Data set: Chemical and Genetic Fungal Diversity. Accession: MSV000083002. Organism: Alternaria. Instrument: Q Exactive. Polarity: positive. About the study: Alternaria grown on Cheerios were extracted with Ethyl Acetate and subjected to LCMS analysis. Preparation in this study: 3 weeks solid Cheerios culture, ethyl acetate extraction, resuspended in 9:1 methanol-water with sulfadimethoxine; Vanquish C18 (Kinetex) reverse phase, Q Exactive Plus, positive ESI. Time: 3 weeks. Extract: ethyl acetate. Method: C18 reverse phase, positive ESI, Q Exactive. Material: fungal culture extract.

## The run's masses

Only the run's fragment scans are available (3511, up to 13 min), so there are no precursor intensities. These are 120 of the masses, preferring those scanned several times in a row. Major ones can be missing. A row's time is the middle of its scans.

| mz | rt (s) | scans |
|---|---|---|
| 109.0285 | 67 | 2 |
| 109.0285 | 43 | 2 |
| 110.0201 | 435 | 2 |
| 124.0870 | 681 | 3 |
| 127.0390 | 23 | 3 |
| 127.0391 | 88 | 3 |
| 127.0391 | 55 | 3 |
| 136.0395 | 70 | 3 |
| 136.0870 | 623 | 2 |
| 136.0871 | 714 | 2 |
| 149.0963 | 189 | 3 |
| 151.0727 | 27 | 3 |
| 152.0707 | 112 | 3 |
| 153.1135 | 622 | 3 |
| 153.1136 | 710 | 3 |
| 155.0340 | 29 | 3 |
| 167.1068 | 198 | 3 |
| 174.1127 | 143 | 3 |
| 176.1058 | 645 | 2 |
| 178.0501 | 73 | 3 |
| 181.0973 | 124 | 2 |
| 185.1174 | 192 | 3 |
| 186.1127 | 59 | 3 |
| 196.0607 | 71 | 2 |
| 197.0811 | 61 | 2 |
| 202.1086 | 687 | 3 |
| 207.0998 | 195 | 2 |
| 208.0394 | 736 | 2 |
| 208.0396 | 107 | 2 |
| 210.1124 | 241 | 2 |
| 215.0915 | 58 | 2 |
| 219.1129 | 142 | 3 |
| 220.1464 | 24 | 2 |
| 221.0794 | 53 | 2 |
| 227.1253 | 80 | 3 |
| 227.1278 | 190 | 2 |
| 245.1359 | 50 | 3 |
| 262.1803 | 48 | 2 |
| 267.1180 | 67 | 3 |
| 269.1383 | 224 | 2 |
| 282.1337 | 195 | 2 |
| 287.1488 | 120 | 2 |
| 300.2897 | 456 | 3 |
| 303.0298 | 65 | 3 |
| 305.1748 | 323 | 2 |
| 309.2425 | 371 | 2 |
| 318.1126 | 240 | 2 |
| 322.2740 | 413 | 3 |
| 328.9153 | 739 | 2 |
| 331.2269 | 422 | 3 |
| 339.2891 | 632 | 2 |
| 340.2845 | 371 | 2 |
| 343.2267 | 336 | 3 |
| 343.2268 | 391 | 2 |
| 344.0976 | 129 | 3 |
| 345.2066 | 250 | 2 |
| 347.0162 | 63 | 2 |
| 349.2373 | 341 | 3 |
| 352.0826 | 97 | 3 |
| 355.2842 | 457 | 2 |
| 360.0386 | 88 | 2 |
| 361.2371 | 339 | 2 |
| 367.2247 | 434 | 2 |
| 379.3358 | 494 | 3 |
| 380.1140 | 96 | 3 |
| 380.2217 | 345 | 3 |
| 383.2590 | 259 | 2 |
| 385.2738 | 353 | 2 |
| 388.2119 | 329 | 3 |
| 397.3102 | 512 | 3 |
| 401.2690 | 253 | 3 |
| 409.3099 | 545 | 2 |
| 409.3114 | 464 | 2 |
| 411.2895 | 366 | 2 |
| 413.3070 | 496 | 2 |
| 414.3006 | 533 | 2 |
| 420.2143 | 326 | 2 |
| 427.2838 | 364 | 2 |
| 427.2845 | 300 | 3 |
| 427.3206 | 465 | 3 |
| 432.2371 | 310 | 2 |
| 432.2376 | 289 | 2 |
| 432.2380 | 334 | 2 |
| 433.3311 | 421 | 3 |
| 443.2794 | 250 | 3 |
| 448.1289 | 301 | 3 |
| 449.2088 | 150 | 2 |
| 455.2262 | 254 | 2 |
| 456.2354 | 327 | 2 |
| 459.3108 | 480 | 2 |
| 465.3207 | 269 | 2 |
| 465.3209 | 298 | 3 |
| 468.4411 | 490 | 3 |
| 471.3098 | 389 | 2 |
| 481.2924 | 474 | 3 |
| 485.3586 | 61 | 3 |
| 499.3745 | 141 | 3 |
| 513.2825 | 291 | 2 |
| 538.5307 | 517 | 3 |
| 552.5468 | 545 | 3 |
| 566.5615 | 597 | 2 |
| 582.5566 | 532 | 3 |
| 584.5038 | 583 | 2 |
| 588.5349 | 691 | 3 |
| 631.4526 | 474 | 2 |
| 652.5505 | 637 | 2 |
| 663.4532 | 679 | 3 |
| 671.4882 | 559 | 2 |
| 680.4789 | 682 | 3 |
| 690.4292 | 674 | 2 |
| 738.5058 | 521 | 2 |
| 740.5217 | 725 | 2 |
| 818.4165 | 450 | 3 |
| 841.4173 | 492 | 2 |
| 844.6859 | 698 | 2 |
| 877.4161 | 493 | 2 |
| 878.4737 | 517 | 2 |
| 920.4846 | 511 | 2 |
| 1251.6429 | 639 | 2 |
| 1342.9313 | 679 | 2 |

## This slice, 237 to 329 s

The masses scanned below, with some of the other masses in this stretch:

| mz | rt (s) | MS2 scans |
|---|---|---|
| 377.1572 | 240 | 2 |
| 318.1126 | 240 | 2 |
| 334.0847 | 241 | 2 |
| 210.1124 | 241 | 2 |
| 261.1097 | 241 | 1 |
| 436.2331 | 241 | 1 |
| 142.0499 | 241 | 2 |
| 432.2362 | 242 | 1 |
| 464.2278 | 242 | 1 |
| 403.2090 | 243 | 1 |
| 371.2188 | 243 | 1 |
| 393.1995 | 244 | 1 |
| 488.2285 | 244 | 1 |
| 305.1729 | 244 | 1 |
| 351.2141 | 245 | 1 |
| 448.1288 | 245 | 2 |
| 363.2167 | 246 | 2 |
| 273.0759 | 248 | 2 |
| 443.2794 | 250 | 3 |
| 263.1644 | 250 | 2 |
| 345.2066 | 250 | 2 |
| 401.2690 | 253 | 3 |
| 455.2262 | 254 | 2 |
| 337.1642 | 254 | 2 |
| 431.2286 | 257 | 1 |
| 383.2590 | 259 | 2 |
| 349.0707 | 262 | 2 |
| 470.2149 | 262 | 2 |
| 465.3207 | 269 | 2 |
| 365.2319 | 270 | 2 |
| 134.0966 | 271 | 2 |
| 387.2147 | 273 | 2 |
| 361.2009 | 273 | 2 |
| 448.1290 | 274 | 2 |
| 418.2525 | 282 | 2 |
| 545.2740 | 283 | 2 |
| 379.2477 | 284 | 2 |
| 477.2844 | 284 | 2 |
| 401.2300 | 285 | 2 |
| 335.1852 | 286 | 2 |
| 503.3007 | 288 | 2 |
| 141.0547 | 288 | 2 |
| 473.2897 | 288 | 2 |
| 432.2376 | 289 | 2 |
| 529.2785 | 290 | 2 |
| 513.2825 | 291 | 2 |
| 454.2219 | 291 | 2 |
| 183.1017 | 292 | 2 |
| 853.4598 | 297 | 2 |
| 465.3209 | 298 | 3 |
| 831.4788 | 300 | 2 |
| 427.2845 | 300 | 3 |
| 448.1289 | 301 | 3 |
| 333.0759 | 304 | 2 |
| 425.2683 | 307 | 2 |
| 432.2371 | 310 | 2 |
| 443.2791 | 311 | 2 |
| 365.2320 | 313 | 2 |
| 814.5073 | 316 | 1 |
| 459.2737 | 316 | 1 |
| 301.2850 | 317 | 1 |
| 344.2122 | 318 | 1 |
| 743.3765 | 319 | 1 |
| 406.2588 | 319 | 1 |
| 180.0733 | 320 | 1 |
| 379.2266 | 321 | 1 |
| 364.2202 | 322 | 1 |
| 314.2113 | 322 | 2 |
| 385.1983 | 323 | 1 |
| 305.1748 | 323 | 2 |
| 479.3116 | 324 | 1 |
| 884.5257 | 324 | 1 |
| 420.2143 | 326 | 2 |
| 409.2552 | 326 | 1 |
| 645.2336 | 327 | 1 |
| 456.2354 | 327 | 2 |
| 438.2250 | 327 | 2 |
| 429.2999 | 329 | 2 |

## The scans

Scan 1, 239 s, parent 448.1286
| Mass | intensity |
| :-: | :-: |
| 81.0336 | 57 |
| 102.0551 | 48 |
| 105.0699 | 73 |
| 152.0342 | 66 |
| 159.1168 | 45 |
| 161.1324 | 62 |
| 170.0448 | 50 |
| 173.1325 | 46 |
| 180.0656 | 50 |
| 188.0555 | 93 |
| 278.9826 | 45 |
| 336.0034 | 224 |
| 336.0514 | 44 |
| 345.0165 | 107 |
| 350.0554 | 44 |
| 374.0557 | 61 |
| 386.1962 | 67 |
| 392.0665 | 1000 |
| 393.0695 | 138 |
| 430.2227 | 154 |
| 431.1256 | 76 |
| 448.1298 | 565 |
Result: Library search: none. Ranked ion formulas (unconfirmed): C18H28NO8P2+ 0.42. Losses from the precursor: C4H8 to 392.0665. By mass alone: 170.0448 C7H8NO4+, 161.1324 C12H17+, 105.0699 C8H9+, 81.0336 C5H5O+.

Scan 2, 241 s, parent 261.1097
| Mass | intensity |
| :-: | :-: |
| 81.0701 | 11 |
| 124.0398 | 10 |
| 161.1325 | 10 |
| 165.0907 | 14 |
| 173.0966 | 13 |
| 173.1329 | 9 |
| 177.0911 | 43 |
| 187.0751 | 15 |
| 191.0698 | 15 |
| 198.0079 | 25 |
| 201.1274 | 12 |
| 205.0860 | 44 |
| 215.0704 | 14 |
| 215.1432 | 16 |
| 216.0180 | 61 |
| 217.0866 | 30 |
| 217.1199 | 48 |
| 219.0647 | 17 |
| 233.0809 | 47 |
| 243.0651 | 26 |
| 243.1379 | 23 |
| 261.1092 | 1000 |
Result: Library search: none. Formula: undetermined. Losses from the precursor: CO2 to 217.1199. By mass alone: 161.1325 C12H17+, 124.0398 C6H6NO2+, 81.0701 C6H9+.

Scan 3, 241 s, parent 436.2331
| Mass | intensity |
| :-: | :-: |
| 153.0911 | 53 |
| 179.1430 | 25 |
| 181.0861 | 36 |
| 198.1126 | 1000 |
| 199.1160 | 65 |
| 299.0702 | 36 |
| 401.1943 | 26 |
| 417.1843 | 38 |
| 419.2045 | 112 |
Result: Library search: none. Ranked ion formulas (unconfirmed): C23H34NO7+ 0.73. Top candidate: [M+NH4]+ of C23H30O7. Assuming C23H34NO7+: peaks explained: 198.1126 C10H16NO3+, 153.0911 C9H13O2+.

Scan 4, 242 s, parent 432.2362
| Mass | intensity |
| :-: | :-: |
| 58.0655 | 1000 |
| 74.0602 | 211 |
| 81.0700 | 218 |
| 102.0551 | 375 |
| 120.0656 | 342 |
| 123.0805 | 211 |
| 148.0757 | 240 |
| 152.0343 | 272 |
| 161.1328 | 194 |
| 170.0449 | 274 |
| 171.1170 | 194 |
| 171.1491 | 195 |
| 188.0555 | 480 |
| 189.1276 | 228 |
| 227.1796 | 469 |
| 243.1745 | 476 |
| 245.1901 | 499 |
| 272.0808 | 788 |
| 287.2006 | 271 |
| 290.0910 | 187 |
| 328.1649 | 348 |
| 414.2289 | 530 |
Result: Tentative composition C24H34NO6+. This scan alone may not settle the call.
Peaks:
414.2289: C24H32NO5+
287.2006: C19H27O2+
245.1901: C17H25O+
243.1745: C17H23O+
227.1796: C17H23+
189.1276: C13H17O+
188.0555: C7H10NO5+
171.1170: C13H15+
170.0449: C7H8NO4+
161.1328: C12H17+
152.0343: C7H6NO3+
148.0757: C9H10NO+
123.0805: C8H11O+
120.0656: C4H10NO3+
102.0551: C4H8NO2+
81.0700: C6H9+
74.0602: C3H8NO+
58.0655: C3H8N+

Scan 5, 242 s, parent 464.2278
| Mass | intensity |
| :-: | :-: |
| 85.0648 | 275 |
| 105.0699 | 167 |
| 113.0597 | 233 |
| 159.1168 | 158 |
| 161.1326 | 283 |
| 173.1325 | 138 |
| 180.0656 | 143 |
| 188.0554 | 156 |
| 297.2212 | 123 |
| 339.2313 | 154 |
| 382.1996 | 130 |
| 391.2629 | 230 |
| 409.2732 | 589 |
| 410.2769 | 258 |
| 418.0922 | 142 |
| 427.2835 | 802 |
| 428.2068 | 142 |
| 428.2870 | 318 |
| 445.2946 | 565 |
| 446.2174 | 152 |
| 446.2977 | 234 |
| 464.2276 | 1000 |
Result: Tentative composition C24H34NO8+.
Peaks:
464.2276: C24H34NO8+ precursor
446.2174: C24H32NO7+
428.2068: C24H30NO6+
382.1996: C20H30O7+•
339.2313: C23H31O2+
297.2212: C21H29O+
188.0554: C7H10NO5+
180.0656: C9H10NO3+
173.1325: C13H17+
161.1326: C12H17+
159.1168: C12H15+
113.0597: C6H9O2+
105.0699: C8H9+
85.0648: C5H9O+

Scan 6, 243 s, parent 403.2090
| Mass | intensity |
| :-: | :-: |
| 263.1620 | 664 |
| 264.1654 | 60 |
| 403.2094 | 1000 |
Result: Likely formula C21H32O6 ([M+Na]+, ion C21H32NaO6+).
Peaks:
403.2094: C21H32NaO6+ precursor
263.1620: C14H24NaO3+
Possible structures for C21H32O6 [M+Na]+ (probability):
Tricycloalterfurene C, CC(=CC1CC2(C)OC3=C(CC2O1)C(=O)CCC3O)CCC(O)C(C)(C)O, p=0.14
Tricycloalterfurene D, CC(=CC1CC2(C)OC3=C(CC2O1)C(=O)C(O)CC3)CCC(O)C(C)(C)O, p=0.13
CC1CC(=O)C2=C(O1)OC1(C)CCC3(O)C(C)(C)C(O)CC(O)C3(C)C1C2, p=0.06
not listed, p=0.67

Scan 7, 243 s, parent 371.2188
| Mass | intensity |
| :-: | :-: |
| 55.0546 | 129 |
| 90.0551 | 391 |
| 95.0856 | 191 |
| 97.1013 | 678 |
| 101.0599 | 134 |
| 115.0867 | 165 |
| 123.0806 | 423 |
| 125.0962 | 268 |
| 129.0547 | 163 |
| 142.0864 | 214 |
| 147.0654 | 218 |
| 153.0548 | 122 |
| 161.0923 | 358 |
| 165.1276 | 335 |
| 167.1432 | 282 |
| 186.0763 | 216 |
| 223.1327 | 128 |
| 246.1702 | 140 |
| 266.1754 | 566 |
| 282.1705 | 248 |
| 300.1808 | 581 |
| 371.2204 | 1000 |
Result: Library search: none. Ranked ion formulas (unconfirmed): C18H31N2O6+ 0.59. Top candidate: [M+H]+ of C18H30N2O6. Assuming C18H31N2O6+: peaks explained: 300.1808 C15H26NO5+, 282.1705 C15H24NO4+, 266.1754 C15H24NO3+, 246.1702 C12H24NO4+, 223.1327 C13H19O3+, 186.0763 C8H12NO4+, 167.1432 C11H19O+, 165.1276 C11H17O+, 161.0923 C6H13N2O3+, 153.0548 C8H9O3+, 147.0654 C6H11O4+, 142.0864 C7H12NO2+, 129.0547 C6H9O3+, 125.0962 C8H13O+, 123.0806 C8H11O+, 115.0867 C5H11N2O+, 101.0599 C5H9O2+, 97.1013 C7H13+, 95.0856 C7H11+, 90.0551 C3H8NO2+, 55.0546 C4H7+.

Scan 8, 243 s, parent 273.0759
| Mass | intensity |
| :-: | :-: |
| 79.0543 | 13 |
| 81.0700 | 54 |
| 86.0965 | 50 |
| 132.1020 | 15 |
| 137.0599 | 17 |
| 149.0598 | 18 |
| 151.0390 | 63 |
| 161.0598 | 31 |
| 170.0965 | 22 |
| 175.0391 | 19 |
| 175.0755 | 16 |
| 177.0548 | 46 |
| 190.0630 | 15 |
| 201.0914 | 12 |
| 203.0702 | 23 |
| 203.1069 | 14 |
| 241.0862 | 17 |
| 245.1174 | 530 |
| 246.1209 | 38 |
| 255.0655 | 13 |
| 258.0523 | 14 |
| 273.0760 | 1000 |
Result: The ion is C15H13O5+. This scan alone may not settle the call.

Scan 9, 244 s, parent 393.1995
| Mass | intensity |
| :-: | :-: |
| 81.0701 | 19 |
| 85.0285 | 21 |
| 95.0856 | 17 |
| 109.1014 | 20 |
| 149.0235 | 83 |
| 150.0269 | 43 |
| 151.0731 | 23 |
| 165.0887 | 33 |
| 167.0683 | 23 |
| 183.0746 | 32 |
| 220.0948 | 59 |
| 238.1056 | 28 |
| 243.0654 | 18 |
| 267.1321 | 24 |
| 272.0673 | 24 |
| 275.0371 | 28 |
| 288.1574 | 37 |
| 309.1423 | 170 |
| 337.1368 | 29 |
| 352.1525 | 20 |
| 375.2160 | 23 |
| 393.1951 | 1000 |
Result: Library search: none. Ranked ion formulas (unconfirmed): C18H30N2NaO6+ 0.11. Losses from the precursor: C4H8 to 337.1368. By mass alone: 109.1014 C8H13+, 95.0856 C7H11+, 85.0285 C4H5O2+, 81.0701 C6H9+.

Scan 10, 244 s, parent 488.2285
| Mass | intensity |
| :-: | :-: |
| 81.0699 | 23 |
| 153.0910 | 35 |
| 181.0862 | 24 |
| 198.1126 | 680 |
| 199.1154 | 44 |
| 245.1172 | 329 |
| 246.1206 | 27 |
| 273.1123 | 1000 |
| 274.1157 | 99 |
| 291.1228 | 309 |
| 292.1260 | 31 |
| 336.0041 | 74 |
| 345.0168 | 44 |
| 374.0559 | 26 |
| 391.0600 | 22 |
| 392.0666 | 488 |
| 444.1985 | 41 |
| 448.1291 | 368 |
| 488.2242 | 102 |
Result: Tentative composition C26H34NO8+.
Peaks:
488.2242: C26H34NO8+ precursor
291.1228: C16H19O5+
273.1123: C16H17O4+
245.1172: C15H17O3+
198.1126: C10H16NO3+

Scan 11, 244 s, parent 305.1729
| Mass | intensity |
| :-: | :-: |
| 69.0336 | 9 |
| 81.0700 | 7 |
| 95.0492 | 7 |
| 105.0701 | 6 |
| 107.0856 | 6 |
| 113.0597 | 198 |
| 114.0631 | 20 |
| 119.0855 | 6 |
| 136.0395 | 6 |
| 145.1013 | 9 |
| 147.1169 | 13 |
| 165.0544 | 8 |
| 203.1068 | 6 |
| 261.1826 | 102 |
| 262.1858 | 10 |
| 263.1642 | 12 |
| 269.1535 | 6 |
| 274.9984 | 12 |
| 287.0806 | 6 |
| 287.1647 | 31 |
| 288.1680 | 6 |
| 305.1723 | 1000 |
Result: Tentative composition C16H26NaO4+.
Peaks:
305.1723: C16H26NaO4+ precursor
263.1642: C16H23O3+
261.1826: C15H26NaO2+
147.1169: C11H15+
145.1013: C11H13+
113.0597: C6H9O2+
69.0336: C4H5O+

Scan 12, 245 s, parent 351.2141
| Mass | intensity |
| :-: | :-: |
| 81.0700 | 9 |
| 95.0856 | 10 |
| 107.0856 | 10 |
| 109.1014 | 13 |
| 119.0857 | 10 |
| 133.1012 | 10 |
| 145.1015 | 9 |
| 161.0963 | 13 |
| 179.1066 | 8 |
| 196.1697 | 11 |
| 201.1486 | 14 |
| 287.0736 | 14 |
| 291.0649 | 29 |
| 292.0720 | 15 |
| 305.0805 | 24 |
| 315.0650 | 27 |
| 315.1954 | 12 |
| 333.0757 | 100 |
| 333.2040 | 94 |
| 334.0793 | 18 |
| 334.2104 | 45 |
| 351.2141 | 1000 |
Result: Likely formula C18H32O5 ([M+Na]+, ion C18H32NaO5+).

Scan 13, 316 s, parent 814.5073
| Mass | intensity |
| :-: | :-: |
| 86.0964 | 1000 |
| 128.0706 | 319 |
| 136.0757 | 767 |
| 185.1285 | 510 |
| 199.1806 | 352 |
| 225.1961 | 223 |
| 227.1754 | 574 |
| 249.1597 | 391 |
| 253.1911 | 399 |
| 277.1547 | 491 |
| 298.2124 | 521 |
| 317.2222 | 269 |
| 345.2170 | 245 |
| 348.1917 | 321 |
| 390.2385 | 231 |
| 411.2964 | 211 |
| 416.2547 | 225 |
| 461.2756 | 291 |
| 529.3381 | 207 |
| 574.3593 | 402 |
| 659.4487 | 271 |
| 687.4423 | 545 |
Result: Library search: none. Formula: undetermined. By mass alone: 136.0757 C8H10NO+, 128.0706 C6H10NO2+, 86.0964 C5H12N+. Commonly read as 136.0757 (tyrosine immonium), 86.0964 (leucine or isoleucine immonium), though other structures fit.

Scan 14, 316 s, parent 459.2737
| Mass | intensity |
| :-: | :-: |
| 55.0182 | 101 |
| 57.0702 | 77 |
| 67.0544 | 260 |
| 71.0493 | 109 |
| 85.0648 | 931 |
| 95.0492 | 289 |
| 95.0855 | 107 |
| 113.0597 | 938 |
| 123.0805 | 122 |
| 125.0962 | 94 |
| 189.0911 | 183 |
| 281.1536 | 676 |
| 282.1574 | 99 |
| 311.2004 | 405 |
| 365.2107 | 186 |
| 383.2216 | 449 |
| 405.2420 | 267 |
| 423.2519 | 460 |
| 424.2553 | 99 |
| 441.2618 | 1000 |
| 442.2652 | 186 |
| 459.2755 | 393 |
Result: Likely formula C27H38O6 ([M+H]+, ion C27H39O6+).
Peaks:
459.2755: C27H39O6+ precursor
423.2519: C27H35O4+
405.2420: C27H33O3+
383.2216: C24H31O4+
365.2107: C24H29O3+
311.2004: C21H27O2+
281.1536: C19H21O2+
189.0911: C12H13O2+
125.0962: C8H13O+
123.0805: C8H11O+
113.0597: C6H9O2+
95.0855: C7H11+
95.0492: C6H7O+
85.0648: C5H9O+
71.0493: C4H7O+
67.0544: C5H7+
57.0702: C4H9+
55.0182: C3H3O+

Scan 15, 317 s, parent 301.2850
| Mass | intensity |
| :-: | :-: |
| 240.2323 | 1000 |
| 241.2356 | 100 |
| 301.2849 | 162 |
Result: Likely lauramidopropyl dimethylamine oxide, CCCCCCCCCCCC(=O)NCCC[N+](C)(C)[O-] or a close isomer (C17H36N2O2, [M+H]+). Likely class: Fatty Acyls.
Peaks:
301.2849: C17H37N2O2+ precursor
240.2323: C15H30NO+

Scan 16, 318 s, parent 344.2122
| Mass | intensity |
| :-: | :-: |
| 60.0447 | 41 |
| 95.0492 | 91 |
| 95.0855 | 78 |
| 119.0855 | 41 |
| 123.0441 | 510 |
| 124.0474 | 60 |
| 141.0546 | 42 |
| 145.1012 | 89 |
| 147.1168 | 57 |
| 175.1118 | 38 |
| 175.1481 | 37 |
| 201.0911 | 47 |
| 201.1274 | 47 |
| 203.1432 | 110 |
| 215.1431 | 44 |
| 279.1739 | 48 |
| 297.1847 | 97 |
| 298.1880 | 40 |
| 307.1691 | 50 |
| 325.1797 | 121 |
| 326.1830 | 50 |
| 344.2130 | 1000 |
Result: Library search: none. Formula: undetermined. By mass alone: 147.1168 C11H15+, 145.1012 C11H13+, 141.0546 C7H9O3+, 123.0441 C7H7O2+, 119.0855 C9H11+, 95.0855 C7H11+, 95.0492 C6H7O+, 60.0447 C2H6NO+.

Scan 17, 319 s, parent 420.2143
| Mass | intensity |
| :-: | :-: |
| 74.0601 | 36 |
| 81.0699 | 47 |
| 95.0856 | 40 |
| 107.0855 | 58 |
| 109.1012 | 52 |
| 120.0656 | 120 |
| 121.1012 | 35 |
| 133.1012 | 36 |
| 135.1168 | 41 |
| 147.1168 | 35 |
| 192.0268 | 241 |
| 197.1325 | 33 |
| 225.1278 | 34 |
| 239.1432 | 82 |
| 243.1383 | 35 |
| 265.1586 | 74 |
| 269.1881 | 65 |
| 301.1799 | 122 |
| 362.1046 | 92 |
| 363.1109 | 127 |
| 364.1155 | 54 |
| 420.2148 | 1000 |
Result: Likely formula C24H31NO4 ([M+Na]+, ion C24H31NNaO4+). Another ion of the same compound would help confirm this.
Peaks:
420.2148: C24H31NNaO4+ precursor
301.1799: C19H25O3+
269.1881: C17H26NaO+
265.1586: C19H21O+
243.1383: C16H19O2+
239.1432: C17H19O+
225.1278: C16H17O+
197.1325: C15H17+
192.0268: C7H7NNaO4+
147.1168: C11H15+
135.1168: C10H15+
133.1012: C10H13+
120.0656: C4H10NO3+
109.1012: C8H13+
107.0855: C8H11+
95.0856: C7H11+
81.0699: C6H9+
74.0601: C3H8NO+

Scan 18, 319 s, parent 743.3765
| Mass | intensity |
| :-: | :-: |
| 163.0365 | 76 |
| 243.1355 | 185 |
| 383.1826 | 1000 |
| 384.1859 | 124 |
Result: Tentative composition C42H56NaO10+. Likely class: Naphthopyrans.
Peaks:
383.1826: C21H28NaO5+
243.1355: C14H20NaO2+
163.0365: C7H8NaO3+

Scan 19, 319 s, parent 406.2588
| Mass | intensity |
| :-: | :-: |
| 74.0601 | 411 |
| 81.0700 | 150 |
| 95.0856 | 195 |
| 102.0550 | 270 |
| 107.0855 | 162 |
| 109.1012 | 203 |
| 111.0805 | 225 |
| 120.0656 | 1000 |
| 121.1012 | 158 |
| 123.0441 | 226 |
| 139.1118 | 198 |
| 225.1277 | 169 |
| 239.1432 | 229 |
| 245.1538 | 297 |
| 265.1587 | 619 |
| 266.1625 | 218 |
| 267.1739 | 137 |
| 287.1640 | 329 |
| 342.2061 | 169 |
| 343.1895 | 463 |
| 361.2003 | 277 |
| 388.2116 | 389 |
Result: The ion is C23H36NO5+. This scan alone may not settle the call.
Peaks:
361.2003: C21H29O5+
343.1895: C21H27O4+
342.2061: C21H28NO3+
287.1640: C18H23O3+
245.1538: C16H21O2+
139.1118: C9H15O+
123.0441: C7H7O2+
111.0805: C7H11O+
109.1012: C8H13+
107.0855: C8H11+
95.0856: C7H11+
81.0700: C6H9+

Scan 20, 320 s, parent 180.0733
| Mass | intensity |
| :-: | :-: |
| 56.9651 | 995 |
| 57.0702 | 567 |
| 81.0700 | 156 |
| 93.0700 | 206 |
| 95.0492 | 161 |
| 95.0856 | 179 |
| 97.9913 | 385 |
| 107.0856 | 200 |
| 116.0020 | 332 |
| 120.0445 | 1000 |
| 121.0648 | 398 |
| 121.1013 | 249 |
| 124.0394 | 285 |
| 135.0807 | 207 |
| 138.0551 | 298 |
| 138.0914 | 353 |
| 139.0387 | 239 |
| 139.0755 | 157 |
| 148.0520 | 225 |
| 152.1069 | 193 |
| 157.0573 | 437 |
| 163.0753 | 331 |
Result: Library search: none. Formula: undetermined. By mass alone: 107.0856 C8H11+, 57.0702 C4H9+.

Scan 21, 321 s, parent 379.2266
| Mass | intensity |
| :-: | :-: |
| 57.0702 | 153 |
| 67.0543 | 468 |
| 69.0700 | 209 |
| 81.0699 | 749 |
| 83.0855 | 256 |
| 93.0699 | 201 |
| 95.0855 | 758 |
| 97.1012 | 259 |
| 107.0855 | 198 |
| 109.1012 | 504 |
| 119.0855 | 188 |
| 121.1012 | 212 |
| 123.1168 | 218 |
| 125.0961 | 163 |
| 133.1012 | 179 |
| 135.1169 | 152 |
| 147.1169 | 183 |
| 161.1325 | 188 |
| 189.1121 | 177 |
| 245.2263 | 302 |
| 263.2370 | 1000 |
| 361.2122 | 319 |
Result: Tentative composition C25H31O3+. This scan alone may not settle the call.
Peaks:
161.1325: C12H17+
147.1169: C11H15+
135.1169: C10H15+
133.1012: C10H13+
125.0961: C8H13O+
123.1168: C9H15+
119.0855: C9H11+
109.1012: C8H13+
107.0855: C8H11+
97.1012: C7H13+
95.0855: C7H11+
93.0699: C7H9+
83.0855: C6H11+
81.0699: C6H9+
69.0700: C5H9+
67.0543: C5H7+
57.0702: C4H9+
Possible structures for C25H32O4 [M+H-H2O]+ (probability):
Melengestrol acetate, C=C1CC2C3C=C(C)C4=CC(=O)CCC4(C)C3CCC2(C)C1(OC(C)=O)C(C)=O, p=0.19
not listed, p=0.81

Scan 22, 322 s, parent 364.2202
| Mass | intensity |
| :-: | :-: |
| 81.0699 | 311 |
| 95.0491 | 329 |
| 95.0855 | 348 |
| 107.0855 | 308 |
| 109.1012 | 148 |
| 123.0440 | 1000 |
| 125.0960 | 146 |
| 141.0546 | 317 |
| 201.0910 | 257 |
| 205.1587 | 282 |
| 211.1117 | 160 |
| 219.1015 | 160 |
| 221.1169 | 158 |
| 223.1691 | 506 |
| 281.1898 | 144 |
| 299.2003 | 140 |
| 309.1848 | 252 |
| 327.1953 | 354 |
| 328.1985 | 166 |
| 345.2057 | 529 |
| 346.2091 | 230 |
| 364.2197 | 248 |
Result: Likely formula C21H30O5 ([M+H]+, ion C21H31O5+). The selected precursor is its M+1 isotope peak.

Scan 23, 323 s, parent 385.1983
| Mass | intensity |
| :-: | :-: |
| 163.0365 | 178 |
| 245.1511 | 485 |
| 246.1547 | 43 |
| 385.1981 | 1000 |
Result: Likely formula C21H30O5 ([M+Na]+, ion C21H30NaO5+).
Peaks:
385.1981: C21H30NaO5+ precursor
245.1511: C14H22NaO2+
163.0365: C7H8NaO3+
Possible structures for C21H30O5 [M+Na]+ (probability):
Talarolutin A, CC1CC(=O)C2=C(O1)OC1(C)CCC3C(C)(C)C(O)CC(=O)C3(C)C1C2, p=0.06
CC1CC(=O)C2=C(O1)OC1(C)CCC3(O)C(C)(C)CCC(=O)C3(C)C1C2, p=0.04
not listed, p=0.90

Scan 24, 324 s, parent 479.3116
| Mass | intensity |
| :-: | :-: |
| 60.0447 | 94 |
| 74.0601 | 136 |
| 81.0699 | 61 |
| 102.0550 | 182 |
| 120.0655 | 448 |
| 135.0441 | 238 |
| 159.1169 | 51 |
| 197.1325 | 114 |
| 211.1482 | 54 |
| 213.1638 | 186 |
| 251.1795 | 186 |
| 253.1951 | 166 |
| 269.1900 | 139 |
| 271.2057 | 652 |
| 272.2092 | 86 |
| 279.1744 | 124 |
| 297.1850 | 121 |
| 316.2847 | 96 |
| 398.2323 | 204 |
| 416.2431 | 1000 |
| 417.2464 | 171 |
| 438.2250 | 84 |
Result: Tentative composition C26H43N2O6+. Another ion of the same compound would help confirm this.
Peaks:
416.2431: C24H34NO5+
398.2323: C24H32NO4+
316.2847: C18H38NO3+
271.2057: C19H27O+
269.1900: C19H25O+
253.1951: C19H25+
251.1795: C19H23+
213.1638: C16H21+
211.1482: C16H19+
197.1325: C15H17+
159.1169: C12H15+
135.0441: C8H7O2+
120.0655: C4H10NO3+
102.0550: C4H8NO2+
81.0699: C6H9+
74.0601: C3H8NO+
60.0447: C2H6NO+

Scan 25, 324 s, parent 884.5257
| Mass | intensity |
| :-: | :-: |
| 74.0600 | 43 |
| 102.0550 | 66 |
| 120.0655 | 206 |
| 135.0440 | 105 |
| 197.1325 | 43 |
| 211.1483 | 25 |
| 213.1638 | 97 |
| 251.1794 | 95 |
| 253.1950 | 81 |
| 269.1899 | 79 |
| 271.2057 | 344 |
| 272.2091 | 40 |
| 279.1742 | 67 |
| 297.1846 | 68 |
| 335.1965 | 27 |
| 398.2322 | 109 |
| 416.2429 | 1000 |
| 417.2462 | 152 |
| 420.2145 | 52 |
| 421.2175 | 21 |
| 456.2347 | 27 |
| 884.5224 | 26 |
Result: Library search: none. Formula: undetermined. By mass alone: 120.0655 C4H10NO3+, 102.0550 C4H8NO2+.

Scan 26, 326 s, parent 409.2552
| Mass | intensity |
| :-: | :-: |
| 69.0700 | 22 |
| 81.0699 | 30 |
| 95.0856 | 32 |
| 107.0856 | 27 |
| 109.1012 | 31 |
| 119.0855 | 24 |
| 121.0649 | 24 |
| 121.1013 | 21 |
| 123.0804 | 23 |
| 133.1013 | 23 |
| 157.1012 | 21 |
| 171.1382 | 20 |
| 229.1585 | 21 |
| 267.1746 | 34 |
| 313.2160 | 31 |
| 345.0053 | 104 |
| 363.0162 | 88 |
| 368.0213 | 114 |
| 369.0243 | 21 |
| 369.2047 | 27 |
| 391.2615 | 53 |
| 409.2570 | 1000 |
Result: Tentative composition C21H38NaO6+. Another ion of the same compound would help confirm this.
Peaks:
409.2570: C21H38NaO6+ precursor
313.2160: C21H29O2+
267.1746: C19H23O+
171.1382: C10H19O2+
157.1012: C12H13+
133.1013: C10H13+
123.0804: C8H11O+
121.0649: C8H9O+
119.0855: C9H11+
109.1012: C8H13+
107.0856: C8H11+
95.0856: C7H11+
81.0699: C6H9+
69.0700: C5H9+

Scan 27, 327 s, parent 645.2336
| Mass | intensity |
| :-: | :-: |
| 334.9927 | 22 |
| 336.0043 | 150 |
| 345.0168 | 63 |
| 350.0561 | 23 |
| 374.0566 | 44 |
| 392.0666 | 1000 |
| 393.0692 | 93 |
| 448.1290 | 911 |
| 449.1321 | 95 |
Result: Tentative composition C33H39O13+. The selected precursor is its M+2 isotope peak.

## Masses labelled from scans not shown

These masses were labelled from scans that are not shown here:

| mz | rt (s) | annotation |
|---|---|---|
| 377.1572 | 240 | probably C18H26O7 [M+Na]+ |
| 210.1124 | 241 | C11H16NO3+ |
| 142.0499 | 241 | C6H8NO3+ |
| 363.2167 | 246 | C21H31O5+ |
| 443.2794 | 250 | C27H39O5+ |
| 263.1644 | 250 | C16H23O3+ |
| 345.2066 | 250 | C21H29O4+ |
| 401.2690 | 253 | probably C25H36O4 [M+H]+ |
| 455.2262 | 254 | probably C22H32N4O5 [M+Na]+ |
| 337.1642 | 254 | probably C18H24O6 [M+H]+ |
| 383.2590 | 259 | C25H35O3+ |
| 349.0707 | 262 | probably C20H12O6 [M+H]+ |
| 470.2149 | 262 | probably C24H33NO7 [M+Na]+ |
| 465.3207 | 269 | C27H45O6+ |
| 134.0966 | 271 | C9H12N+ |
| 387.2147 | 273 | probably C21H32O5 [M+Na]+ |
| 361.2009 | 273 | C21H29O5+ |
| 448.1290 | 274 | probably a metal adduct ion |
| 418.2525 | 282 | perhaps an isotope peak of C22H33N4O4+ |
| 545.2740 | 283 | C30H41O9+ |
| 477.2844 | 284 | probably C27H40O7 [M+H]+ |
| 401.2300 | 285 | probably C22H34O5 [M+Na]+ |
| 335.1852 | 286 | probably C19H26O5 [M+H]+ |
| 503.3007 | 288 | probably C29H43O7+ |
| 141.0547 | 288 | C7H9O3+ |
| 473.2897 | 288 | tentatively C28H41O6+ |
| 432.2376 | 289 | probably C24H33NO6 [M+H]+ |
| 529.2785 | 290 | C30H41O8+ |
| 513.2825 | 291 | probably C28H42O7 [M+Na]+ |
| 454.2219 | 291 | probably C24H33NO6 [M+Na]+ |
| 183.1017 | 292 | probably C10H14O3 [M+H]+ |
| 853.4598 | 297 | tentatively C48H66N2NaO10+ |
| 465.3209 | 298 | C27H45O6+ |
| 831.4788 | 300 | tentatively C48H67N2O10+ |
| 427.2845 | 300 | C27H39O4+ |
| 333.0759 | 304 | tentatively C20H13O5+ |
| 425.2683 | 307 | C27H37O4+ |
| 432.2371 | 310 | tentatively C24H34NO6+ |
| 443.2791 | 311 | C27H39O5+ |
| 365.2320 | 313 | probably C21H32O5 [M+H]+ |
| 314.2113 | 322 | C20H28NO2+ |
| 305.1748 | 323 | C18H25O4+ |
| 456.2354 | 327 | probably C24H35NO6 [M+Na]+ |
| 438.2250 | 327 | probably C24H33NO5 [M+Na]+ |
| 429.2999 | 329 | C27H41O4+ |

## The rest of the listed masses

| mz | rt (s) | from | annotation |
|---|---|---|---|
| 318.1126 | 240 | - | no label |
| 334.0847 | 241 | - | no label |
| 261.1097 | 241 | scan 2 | no label |
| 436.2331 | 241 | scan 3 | no label |
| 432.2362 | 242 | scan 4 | tentatively C24H34NO6+ |
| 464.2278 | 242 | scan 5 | tentatively C24H34NO8+ |
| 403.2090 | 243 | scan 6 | probably C21H32O6 [M+Na]+ |
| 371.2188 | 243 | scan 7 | no label |
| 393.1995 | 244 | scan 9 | no label |
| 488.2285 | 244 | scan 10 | tentatively C26H34NO8+ |
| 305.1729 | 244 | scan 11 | tentatively C16H26NaO4+ |
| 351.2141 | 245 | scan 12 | probably C18H32O5 [M+Na]+ |
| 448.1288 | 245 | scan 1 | no label |
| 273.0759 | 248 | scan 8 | probably C15H13O5+ |
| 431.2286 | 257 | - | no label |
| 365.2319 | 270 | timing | probably [M+H]+ of the molecule that gives 387.2147 (C21H32O5) |
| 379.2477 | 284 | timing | probably [M+H]+ of the molecule that gives 401.2300 (C22H34O5) |
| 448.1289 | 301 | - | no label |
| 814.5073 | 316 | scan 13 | no label |
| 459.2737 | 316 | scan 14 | probably C27H38O6 [M+H]+ |
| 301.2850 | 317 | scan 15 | likely lauramidopropyl dimethylamine oxide or an isomer, C17H36N2O2 [M+H]+, usually a lab contaminant |
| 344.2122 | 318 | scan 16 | no label |
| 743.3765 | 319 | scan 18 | tentatively C42H56NaO10+ |
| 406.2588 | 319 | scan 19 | probably C23H36NO5+ |
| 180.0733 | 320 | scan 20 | no label |
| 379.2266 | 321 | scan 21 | tentatively C25H31O3+ |
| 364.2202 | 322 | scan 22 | perhaps an isotope peak of C21H31O5+ |
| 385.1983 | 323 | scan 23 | probably C21H30O5 [M+Na]+ |
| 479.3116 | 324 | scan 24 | tentatively C26H43N2O6+ |
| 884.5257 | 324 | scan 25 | no label |
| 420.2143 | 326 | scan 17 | probably C24H31NO4 [M+Na]+ |
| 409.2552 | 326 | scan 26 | tentatively C21H38NaO6+ |
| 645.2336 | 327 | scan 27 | perhaps an isotope peak of C33H39O13+ |

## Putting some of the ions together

- At 273 s, 2 masses probably come from one molecule, C21H32O5: 387.2147 [M+Na]+ and 365.2319 [M+H]+.
- At 285 s, 2 masses probably come from one molecule, C22H34O5: 401.2300 [M+Na]+ and 379.2477 [M+H]+.